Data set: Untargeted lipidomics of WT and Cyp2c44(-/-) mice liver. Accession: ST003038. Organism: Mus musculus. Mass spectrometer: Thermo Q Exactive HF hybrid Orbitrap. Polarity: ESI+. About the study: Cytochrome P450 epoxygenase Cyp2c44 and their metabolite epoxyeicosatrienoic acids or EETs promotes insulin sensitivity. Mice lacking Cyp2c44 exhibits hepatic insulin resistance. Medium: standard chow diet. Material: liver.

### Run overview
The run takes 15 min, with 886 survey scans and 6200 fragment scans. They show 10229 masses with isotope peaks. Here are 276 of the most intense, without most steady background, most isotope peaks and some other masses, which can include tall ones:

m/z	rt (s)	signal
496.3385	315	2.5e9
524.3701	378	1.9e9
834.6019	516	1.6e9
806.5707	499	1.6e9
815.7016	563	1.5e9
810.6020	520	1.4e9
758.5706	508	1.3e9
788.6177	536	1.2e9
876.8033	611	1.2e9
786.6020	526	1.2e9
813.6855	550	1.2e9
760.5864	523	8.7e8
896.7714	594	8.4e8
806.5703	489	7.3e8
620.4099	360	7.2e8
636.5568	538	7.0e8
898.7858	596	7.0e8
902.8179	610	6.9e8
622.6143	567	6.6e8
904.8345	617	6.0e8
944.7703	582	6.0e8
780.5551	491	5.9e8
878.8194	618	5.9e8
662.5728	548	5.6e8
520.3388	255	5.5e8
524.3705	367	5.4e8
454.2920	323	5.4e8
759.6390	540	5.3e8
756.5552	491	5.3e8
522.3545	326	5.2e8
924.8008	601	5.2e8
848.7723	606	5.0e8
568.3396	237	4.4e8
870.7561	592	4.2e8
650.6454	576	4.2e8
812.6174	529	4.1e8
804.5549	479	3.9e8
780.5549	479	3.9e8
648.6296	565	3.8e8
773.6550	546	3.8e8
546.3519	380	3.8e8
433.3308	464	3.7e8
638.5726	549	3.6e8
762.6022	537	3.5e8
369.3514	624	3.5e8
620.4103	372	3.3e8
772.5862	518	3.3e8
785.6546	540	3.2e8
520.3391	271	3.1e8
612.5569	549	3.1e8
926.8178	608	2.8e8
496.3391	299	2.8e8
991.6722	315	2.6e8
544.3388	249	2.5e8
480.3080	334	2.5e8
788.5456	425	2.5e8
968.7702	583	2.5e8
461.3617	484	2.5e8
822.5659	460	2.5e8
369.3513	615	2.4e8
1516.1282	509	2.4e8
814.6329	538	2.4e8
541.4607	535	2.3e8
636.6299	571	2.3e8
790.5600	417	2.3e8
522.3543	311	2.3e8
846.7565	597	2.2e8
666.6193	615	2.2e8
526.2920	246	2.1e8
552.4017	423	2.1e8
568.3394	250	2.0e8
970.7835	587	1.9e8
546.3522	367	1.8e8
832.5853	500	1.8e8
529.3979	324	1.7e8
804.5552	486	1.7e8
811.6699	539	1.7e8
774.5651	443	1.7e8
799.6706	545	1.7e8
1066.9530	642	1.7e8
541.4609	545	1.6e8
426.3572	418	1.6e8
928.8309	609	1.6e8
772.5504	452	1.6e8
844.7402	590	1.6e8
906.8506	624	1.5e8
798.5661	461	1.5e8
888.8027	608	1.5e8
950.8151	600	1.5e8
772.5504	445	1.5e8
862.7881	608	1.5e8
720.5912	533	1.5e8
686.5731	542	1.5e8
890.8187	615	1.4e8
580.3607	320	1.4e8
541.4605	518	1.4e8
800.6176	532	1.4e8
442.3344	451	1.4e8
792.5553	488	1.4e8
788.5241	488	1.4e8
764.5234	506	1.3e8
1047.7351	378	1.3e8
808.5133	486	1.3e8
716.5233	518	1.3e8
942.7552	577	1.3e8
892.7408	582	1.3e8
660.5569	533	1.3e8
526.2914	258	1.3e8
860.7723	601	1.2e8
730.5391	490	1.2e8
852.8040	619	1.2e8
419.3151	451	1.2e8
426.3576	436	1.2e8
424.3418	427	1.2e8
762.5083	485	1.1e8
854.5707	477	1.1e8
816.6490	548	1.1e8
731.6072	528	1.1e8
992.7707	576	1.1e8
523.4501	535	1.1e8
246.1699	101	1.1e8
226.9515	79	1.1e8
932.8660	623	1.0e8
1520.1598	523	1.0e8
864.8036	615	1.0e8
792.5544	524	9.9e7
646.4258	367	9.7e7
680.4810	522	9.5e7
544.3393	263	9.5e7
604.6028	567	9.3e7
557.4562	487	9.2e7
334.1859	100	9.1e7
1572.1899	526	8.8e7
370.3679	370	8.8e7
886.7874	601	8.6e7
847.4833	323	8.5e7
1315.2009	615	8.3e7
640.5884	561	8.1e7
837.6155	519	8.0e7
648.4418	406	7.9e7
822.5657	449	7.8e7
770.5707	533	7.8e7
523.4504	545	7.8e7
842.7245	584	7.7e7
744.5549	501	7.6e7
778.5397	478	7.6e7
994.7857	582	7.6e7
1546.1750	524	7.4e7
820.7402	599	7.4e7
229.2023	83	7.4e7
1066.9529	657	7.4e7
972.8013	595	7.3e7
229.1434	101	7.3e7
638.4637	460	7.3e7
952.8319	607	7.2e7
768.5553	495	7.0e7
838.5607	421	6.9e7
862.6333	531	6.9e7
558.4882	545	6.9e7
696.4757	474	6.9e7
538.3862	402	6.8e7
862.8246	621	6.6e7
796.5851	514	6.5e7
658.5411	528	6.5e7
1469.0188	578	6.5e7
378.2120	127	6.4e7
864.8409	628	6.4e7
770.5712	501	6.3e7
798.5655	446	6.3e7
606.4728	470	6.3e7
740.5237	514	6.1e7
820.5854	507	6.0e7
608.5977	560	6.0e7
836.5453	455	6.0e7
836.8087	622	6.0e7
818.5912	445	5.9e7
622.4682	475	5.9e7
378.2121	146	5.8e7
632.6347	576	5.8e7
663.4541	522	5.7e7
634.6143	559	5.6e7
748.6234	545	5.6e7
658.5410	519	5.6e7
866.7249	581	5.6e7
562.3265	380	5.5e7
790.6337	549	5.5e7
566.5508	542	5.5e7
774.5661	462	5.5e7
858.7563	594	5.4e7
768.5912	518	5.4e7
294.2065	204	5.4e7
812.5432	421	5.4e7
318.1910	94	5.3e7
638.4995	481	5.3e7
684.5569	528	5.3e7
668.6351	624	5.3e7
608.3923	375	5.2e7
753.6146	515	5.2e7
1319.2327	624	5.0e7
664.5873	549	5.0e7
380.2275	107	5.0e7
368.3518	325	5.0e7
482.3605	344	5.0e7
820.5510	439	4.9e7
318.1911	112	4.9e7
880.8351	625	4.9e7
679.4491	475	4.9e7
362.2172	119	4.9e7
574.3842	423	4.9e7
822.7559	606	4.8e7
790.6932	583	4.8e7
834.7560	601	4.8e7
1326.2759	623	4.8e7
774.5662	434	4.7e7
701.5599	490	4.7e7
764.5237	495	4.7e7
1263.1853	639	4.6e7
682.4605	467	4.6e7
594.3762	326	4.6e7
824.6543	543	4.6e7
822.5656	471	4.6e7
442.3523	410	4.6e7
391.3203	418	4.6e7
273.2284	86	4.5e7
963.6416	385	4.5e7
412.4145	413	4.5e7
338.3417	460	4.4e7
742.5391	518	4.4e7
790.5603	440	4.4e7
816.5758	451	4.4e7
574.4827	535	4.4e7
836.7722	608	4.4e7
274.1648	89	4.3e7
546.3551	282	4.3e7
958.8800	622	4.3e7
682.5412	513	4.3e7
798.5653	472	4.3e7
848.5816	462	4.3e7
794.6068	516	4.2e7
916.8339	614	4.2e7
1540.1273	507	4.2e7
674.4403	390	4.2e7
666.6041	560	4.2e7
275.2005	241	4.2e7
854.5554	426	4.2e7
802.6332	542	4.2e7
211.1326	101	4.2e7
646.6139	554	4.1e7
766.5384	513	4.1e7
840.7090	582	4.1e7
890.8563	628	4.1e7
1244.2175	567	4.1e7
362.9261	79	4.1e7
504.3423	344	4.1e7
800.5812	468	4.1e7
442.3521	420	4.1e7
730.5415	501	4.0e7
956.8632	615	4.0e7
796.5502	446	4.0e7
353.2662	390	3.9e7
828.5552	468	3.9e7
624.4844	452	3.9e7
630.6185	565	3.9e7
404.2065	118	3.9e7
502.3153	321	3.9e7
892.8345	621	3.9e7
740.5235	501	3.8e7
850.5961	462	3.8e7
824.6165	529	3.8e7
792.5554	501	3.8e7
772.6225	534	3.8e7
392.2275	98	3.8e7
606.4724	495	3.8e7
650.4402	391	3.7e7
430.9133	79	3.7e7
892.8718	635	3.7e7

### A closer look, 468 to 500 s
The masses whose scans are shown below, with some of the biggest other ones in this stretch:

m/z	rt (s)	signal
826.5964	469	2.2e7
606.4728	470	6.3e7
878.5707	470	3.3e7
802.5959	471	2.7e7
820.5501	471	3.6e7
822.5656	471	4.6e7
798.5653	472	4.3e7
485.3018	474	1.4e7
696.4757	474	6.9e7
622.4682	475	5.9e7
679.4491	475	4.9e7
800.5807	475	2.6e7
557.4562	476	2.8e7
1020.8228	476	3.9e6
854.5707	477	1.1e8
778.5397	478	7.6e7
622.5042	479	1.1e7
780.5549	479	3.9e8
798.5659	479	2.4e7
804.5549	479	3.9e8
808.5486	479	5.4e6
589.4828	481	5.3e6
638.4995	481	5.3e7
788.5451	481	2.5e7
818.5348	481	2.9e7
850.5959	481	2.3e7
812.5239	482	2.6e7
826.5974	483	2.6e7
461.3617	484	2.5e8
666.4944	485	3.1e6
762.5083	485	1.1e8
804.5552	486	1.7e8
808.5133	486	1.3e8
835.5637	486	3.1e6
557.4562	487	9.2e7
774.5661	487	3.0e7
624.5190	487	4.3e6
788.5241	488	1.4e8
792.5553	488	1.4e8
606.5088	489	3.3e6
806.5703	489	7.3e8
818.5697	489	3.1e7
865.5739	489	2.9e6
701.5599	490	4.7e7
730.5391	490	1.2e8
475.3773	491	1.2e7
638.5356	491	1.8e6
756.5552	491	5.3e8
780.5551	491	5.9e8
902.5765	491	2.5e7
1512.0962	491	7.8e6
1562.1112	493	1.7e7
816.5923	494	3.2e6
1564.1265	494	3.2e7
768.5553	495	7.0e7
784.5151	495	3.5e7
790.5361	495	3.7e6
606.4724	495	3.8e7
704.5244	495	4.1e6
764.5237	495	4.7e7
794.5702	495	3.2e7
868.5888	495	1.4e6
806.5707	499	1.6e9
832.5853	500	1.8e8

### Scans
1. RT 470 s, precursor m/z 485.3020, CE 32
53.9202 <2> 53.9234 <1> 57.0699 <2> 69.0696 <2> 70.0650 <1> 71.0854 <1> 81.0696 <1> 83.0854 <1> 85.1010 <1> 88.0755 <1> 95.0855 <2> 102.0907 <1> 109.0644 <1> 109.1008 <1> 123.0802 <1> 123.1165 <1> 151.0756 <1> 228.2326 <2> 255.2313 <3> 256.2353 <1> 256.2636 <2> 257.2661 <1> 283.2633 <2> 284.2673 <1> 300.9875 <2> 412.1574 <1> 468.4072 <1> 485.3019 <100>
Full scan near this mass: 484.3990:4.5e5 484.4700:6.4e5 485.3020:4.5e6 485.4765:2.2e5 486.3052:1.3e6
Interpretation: Low-mass fragments fit 109.1008 C8H13+, 95.0855 C7H11+, 81.0696 C6H9+, 69.0696 C5H9+, 57.0699 C4H9+. Tentative formulas, best first: C28H41N2O5+ 0.15.

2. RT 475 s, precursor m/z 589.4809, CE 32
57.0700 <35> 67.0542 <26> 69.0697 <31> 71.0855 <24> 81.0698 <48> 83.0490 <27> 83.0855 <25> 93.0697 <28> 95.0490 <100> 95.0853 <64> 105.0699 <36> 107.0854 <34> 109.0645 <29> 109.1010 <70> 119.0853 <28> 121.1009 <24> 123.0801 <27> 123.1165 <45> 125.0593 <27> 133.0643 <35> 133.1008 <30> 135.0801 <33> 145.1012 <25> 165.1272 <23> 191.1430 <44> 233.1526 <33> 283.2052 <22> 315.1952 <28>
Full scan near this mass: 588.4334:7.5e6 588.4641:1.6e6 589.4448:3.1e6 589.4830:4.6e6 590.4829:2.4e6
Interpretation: Low-mass fragments fit 109.1010 C8H13+, 105.0699 C8H9+, 95.0853 C7H11+, 81.0698 C6H9+, 57.0700 C4H9+. Tentative formulas, best first: C37H65O5+ 0.48.

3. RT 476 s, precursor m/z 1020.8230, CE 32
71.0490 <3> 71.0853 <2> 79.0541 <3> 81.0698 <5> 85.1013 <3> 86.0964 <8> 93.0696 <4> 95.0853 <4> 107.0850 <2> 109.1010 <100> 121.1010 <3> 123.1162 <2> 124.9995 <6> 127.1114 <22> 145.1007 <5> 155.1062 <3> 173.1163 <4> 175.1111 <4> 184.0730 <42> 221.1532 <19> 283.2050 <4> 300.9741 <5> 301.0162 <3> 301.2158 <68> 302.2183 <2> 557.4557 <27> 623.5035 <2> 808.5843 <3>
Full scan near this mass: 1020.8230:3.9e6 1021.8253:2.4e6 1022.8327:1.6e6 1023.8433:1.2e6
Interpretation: Low-mass fragments fit 109.1010 C8H13+, 86.0964 C5H12N+.

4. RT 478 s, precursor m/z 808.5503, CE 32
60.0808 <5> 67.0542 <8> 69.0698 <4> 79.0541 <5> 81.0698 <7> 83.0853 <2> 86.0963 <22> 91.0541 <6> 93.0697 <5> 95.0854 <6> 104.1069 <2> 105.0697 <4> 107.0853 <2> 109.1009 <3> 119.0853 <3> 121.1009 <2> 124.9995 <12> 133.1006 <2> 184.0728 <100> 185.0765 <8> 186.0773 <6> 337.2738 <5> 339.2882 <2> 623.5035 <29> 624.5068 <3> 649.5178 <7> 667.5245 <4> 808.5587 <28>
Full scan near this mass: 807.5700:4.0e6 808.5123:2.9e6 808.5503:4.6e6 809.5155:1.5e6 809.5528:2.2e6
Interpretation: Ion formula probably C45H79NO9P+. This ion alone may not settle the call.

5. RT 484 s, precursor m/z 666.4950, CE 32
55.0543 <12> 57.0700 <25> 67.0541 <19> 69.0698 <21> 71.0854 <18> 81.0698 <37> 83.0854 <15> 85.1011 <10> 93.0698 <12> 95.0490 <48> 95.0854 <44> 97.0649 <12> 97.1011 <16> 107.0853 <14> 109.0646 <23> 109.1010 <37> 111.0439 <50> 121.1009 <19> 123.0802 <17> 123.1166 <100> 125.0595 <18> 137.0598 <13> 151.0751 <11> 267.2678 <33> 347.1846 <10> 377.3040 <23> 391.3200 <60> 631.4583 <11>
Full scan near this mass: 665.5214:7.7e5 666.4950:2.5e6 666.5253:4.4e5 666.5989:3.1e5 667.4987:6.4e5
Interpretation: Losses from the precursor: H2O + NH3 to 631.4583. C38H68NO8+; most likely C38H64O8 as [M+NH4]+. No structure assigned.

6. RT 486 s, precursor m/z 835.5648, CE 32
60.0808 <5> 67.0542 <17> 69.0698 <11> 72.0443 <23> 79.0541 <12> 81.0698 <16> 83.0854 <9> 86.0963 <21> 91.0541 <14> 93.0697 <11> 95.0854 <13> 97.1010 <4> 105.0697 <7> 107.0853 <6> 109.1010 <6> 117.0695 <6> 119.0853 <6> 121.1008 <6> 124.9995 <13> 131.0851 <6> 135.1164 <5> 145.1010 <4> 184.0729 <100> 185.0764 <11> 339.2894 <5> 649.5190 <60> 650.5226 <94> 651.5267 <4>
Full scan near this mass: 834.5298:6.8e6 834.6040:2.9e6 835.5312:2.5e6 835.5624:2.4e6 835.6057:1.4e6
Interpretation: Low-mass fragments fit 91.0541 C7H7+, 86.0963 C5H12N+, 81.0698 C6H9+, 72.0443 C3H6NO+, 67.0542 C5H7+. The spectrum may be mixed.

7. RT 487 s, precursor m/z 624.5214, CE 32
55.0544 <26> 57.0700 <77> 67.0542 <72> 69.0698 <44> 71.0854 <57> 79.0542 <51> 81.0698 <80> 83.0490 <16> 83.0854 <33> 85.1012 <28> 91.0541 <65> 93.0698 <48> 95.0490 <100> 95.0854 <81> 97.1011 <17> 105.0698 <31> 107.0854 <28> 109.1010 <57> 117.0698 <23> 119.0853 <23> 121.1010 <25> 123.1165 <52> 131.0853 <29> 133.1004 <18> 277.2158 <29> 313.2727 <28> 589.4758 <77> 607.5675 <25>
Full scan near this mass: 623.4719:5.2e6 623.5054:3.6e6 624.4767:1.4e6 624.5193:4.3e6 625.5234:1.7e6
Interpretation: Ion formula probably C37H70NO6+.

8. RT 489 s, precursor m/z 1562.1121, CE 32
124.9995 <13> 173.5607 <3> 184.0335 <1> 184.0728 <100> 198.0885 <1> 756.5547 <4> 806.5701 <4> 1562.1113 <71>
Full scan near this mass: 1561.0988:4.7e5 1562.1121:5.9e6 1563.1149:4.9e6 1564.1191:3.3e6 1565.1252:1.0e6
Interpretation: Ion formula probably C86H160N2NaO16P2+.

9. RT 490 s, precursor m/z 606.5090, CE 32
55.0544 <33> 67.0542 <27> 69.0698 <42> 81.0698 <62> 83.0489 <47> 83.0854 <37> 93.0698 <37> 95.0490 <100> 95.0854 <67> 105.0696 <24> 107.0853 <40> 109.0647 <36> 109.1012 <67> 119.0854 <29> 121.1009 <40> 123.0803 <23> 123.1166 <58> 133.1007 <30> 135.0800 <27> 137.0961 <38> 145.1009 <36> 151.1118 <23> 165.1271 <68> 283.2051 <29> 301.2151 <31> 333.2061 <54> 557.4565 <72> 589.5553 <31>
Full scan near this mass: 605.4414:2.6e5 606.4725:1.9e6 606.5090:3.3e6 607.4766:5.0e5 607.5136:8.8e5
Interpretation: Assigned product ions: 557.4565 C36H61O4+, 165.1271 C11H17O+, 109.1012 C8H13+, 95.0854 C7H11+, 95.0490 C6H7O+, 81.0698 C6H9+. C37H68NO5+; most likely C37H64O5 as [M+NH4]+. No structure assigned.

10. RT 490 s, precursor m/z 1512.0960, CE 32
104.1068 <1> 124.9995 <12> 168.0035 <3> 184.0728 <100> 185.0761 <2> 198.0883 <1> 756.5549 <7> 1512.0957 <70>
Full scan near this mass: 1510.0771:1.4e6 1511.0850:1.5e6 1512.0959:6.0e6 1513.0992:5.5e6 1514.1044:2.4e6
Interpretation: Likely the lipid PC 34:3 (C42H78NO8P, [2M+H]+). This ion alone may not settle the call.

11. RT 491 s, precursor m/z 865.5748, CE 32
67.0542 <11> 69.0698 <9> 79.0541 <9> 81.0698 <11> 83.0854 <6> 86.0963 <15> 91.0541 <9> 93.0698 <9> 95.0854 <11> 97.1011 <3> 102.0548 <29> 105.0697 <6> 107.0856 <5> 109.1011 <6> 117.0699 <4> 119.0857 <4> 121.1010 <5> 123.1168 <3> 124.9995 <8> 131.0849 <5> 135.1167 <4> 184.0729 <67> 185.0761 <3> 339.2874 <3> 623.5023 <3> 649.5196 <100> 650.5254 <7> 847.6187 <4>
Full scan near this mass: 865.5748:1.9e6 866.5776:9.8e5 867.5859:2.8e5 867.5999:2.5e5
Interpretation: Low-mass fragments fit 102.0548 C4H8NO2+, 95.0854 C7H11+, 86.0963 C5H12N+, 81.0698 C6H9+, 67.0542 C5H7+.

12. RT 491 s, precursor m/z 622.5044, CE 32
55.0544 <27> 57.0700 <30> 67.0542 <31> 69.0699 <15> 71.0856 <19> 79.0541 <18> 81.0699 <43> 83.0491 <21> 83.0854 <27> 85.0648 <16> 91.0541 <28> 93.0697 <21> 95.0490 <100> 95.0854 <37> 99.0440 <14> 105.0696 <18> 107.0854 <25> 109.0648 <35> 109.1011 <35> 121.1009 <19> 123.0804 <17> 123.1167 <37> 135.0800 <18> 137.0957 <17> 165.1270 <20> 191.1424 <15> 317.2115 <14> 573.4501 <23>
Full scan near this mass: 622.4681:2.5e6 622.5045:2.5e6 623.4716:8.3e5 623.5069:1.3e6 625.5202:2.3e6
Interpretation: Ion formula probably C37H68NO6+.

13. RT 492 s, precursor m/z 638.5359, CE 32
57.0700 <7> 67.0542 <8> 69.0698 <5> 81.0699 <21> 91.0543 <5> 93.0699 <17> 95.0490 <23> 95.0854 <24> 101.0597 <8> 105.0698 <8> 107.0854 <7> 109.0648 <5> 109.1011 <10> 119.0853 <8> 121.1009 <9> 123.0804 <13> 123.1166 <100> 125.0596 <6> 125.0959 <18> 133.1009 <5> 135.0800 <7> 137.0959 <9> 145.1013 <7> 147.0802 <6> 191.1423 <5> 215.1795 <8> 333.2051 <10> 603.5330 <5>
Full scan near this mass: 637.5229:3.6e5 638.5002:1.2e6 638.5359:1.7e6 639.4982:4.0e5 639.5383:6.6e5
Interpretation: Fragment formulas: 95.0854 C7H11+, 95.0490 C6H7O+. Ion formula probably C38H72NO6+.
Structure candidates for C38H68O6 [M+NH4]+, most likely first:
- 0.11 CCCCCCCCCCCCC(O)C1CCC(C2CC(CCCCCCCCCCCCC3=CC(C)OC3=O)OCO2)O1
- 0.89 none of these

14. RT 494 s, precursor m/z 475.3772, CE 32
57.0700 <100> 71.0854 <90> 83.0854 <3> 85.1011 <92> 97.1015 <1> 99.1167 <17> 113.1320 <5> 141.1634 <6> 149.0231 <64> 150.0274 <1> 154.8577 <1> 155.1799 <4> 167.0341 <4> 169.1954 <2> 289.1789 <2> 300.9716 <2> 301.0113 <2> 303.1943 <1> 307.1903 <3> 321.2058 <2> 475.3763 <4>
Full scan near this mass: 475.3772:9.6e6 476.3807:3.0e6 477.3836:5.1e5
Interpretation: Assigned ions: 85.1011 C6H13+, 71.0854 C5H11+, 57.0700 C4H9+. C30H51O4+; most likely C30H50O4 as [M+H]+. No structure assigned. Class: Benzene and substituted derivatives.
Structure candidates for C30H50O4 [M+H]+, most likely first:
- 0.15 bis(9-methyldecyl) benzene-1,2-dicarboxylate, CC(C)CCCCCCCCOC(=O)c1ccccc1C(=O)OCCCCCCCCC(C)C
- 0.07 Diundecyl phthalate, CCCCCCCCCCCOC(=O)c1ccccc1C(=O)OCCCCCCCCCCC
- 0.05 bis(3,7,7-trimethyloctyl) benzene-1,2-dicarboxylate, CC(CCCC(C)(C)C)CCOC(=O)c1ccccc1C(=O)OCCC(C)CCCC(C)(C)C
- 0.73 none of these

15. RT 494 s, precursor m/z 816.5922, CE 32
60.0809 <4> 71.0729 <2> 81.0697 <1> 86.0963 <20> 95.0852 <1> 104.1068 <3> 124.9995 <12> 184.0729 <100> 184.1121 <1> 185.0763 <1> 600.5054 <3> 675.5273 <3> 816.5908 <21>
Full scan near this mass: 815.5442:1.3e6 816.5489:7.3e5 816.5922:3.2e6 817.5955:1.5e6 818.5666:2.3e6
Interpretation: Ion formula probably C46H84NNaO7P+. Class: Glycerophospholipids.

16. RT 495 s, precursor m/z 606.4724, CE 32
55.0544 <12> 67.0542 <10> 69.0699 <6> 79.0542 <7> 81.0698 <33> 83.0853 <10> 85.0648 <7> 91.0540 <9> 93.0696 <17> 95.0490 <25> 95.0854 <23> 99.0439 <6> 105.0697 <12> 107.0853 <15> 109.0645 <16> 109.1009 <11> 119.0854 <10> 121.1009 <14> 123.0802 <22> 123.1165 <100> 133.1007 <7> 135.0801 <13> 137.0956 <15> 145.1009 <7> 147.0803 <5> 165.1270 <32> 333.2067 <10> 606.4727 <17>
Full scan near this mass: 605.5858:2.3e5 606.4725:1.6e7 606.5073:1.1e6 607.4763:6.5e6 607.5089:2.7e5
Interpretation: C36H64NO6+; most likely C36H60O6 as [M+NH4]+. No structure assigned. A better scan would help confirm this.

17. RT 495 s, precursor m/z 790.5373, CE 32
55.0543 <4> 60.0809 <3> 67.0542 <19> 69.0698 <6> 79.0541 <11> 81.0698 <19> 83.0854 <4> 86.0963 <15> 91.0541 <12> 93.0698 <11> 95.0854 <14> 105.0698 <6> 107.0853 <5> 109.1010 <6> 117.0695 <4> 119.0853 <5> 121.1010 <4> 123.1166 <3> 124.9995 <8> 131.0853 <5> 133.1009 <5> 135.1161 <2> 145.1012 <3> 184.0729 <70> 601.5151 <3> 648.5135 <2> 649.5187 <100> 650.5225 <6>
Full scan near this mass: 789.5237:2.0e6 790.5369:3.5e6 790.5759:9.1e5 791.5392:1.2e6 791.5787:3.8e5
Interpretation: Assigned product ions: 184.0729 C5H15NO4P+, 95.0854 C7H11+, 91.0541 C7H7+, 86.0963 C5H12N+, 81.0698 C6H9+, 67.0542 C5H7+. The ion is C45H77NO8P+.

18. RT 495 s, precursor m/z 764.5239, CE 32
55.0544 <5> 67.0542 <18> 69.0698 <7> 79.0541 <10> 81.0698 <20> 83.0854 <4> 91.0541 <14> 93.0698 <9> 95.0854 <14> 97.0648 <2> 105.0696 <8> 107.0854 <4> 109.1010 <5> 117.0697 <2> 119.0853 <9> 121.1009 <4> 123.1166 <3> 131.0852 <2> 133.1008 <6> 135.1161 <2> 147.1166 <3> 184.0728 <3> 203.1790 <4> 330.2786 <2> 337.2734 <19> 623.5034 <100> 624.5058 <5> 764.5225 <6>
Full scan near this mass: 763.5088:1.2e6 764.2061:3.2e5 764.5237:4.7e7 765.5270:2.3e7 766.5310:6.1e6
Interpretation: phosphatidylethanolamine; PE 38:6; C43H74NO8P; [M+H]+.

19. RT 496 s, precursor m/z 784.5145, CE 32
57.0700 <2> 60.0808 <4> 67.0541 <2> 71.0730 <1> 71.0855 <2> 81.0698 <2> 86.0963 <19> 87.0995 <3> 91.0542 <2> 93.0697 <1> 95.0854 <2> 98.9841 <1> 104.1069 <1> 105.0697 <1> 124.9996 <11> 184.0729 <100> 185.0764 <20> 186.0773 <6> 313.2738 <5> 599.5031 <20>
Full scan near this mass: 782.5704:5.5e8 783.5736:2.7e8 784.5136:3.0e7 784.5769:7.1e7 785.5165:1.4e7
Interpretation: C42H75NO10P+; most likely C42H74NO10P as [M+H]+. No structure assigned. Class: Glycerophospholipids. The spectrum may be mixed.

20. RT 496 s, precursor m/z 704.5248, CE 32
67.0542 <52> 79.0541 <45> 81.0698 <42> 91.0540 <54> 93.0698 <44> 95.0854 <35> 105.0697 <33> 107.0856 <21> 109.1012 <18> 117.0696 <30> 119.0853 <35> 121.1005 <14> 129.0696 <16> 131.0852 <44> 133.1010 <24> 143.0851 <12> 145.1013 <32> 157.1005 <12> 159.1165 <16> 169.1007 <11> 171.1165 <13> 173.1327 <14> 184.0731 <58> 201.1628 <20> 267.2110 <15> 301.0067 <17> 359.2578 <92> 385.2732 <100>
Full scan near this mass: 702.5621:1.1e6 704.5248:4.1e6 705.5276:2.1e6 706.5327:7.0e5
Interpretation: The ion is best explained as C45H70NO5+.

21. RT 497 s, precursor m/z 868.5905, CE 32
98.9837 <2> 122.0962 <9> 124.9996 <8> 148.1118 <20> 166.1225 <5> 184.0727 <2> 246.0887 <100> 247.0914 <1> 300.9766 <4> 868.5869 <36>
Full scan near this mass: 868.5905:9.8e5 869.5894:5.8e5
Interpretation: Low-mass fragments fit 148.1118 C10H14N+, 122.0962 C8H12N+.

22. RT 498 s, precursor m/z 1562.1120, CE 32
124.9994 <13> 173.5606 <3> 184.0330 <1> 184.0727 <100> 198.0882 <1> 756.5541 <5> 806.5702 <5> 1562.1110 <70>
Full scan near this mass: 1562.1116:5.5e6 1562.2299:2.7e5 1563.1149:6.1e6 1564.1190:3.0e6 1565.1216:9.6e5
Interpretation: Ion formula probably C86H160N2NaO16P2+.

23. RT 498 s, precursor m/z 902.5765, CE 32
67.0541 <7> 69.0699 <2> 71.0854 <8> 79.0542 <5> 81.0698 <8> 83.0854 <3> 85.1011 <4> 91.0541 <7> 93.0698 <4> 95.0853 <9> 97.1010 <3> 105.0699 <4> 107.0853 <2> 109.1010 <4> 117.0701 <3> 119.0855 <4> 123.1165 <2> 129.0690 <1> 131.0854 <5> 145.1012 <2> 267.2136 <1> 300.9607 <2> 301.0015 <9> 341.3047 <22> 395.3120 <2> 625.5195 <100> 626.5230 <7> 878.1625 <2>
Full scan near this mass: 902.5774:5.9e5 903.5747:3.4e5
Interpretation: Lipid: PI 38:5 (C47H81O13P, [M+NH4]+).

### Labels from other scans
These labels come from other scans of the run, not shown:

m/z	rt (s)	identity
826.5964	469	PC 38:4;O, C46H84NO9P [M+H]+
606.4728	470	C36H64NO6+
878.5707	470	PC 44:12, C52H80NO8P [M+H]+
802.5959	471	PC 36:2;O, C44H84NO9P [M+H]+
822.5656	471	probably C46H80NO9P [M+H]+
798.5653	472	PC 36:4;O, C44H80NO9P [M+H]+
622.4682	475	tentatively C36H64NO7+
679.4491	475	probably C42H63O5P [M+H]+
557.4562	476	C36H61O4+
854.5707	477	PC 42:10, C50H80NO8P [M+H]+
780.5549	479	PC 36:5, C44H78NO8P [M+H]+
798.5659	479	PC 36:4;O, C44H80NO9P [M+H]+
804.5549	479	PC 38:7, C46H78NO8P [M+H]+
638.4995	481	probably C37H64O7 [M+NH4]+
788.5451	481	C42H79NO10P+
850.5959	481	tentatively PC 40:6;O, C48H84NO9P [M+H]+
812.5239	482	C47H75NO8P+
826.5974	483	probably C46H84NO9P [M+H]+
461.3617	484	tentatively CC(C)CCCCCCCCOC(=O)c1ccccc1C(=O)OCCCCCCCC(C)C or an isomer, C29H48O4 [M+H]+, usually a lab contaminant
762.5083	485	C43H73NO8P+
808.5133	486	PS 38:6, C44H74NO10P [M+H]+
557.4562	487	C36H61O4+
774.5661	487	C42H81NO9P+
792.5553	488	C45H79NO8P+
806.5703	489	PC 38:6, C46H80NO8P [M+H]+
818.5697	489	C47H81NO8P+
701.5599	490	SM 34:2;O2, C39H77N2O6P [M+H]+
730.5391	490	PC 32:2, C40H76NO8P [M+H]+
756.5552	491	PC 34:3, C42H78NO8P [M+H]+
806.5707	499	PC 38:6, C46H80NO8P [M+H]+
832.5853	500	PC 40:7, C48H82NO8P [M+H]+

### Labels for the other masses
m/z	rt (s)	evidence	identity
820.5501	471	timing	probably [M+Na]+ of the molecule that gives 798.5653 (PC 36:4;O)
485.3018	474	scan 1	not assigned
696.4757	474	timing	probably [M+NH4]+ of the molecule that gives 679.4491 (C42H63O5P)
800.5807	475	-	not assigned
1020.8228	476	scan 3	not assigned
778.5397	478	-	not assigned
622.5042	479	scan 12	tentatively C37H68NO6+
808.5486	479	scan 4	tentatively C45H79NO9P+
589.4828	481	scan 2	not assigned
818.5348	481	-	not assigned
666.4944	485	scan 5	probably C38H64O8 [M+NH4]+
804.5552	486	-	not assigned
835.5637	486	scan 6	not assigned
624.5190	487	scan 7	tentatively C37H70NO6+
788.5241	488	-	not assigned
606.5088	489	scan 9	probably C37H64O5 [M+NH4]+
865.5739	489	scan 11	not assigned
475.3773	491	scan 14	probably C30H50O4 [M+H]+
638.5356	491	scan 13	tentatively C38H72NO6+
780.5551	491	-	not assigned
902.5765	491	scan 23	PI 38:5, C47H81O13P [M+NH4]+
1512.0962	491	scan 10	likely PC 34:3, C42H78NO8P [2M+H]+
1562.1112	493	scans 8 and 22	tentatively C86H160N2NaO16P2+
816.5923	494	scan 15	tentatively C46H84NNaO7P+
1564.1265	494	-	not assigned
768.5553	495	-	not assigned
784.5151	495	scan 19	probably C42H74NO10P [M+H]+ (the spectrum may be mixed)
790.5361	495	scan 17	C45H77NO8P+
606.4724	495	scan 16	probably C36H60O6 [M+NH4]+
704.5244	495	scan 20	C45H70NO5+
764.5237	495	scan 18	PE 38:6, C43H74NO8P [M+H]+
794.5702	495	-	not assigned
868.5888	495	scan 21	not assigned

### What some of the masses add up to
- At 472 s, 2 masses probably come from one molecule, PC 36:4;O (C44H80NO9P): 798.5653 [M+H]+ and 820.5501 [M+Na]+.
- At 475 s, 2 masses probably come from one molecule, C42H63O5P: 679.4491 [M+H]+ and 696.4757 [M+NH4]+.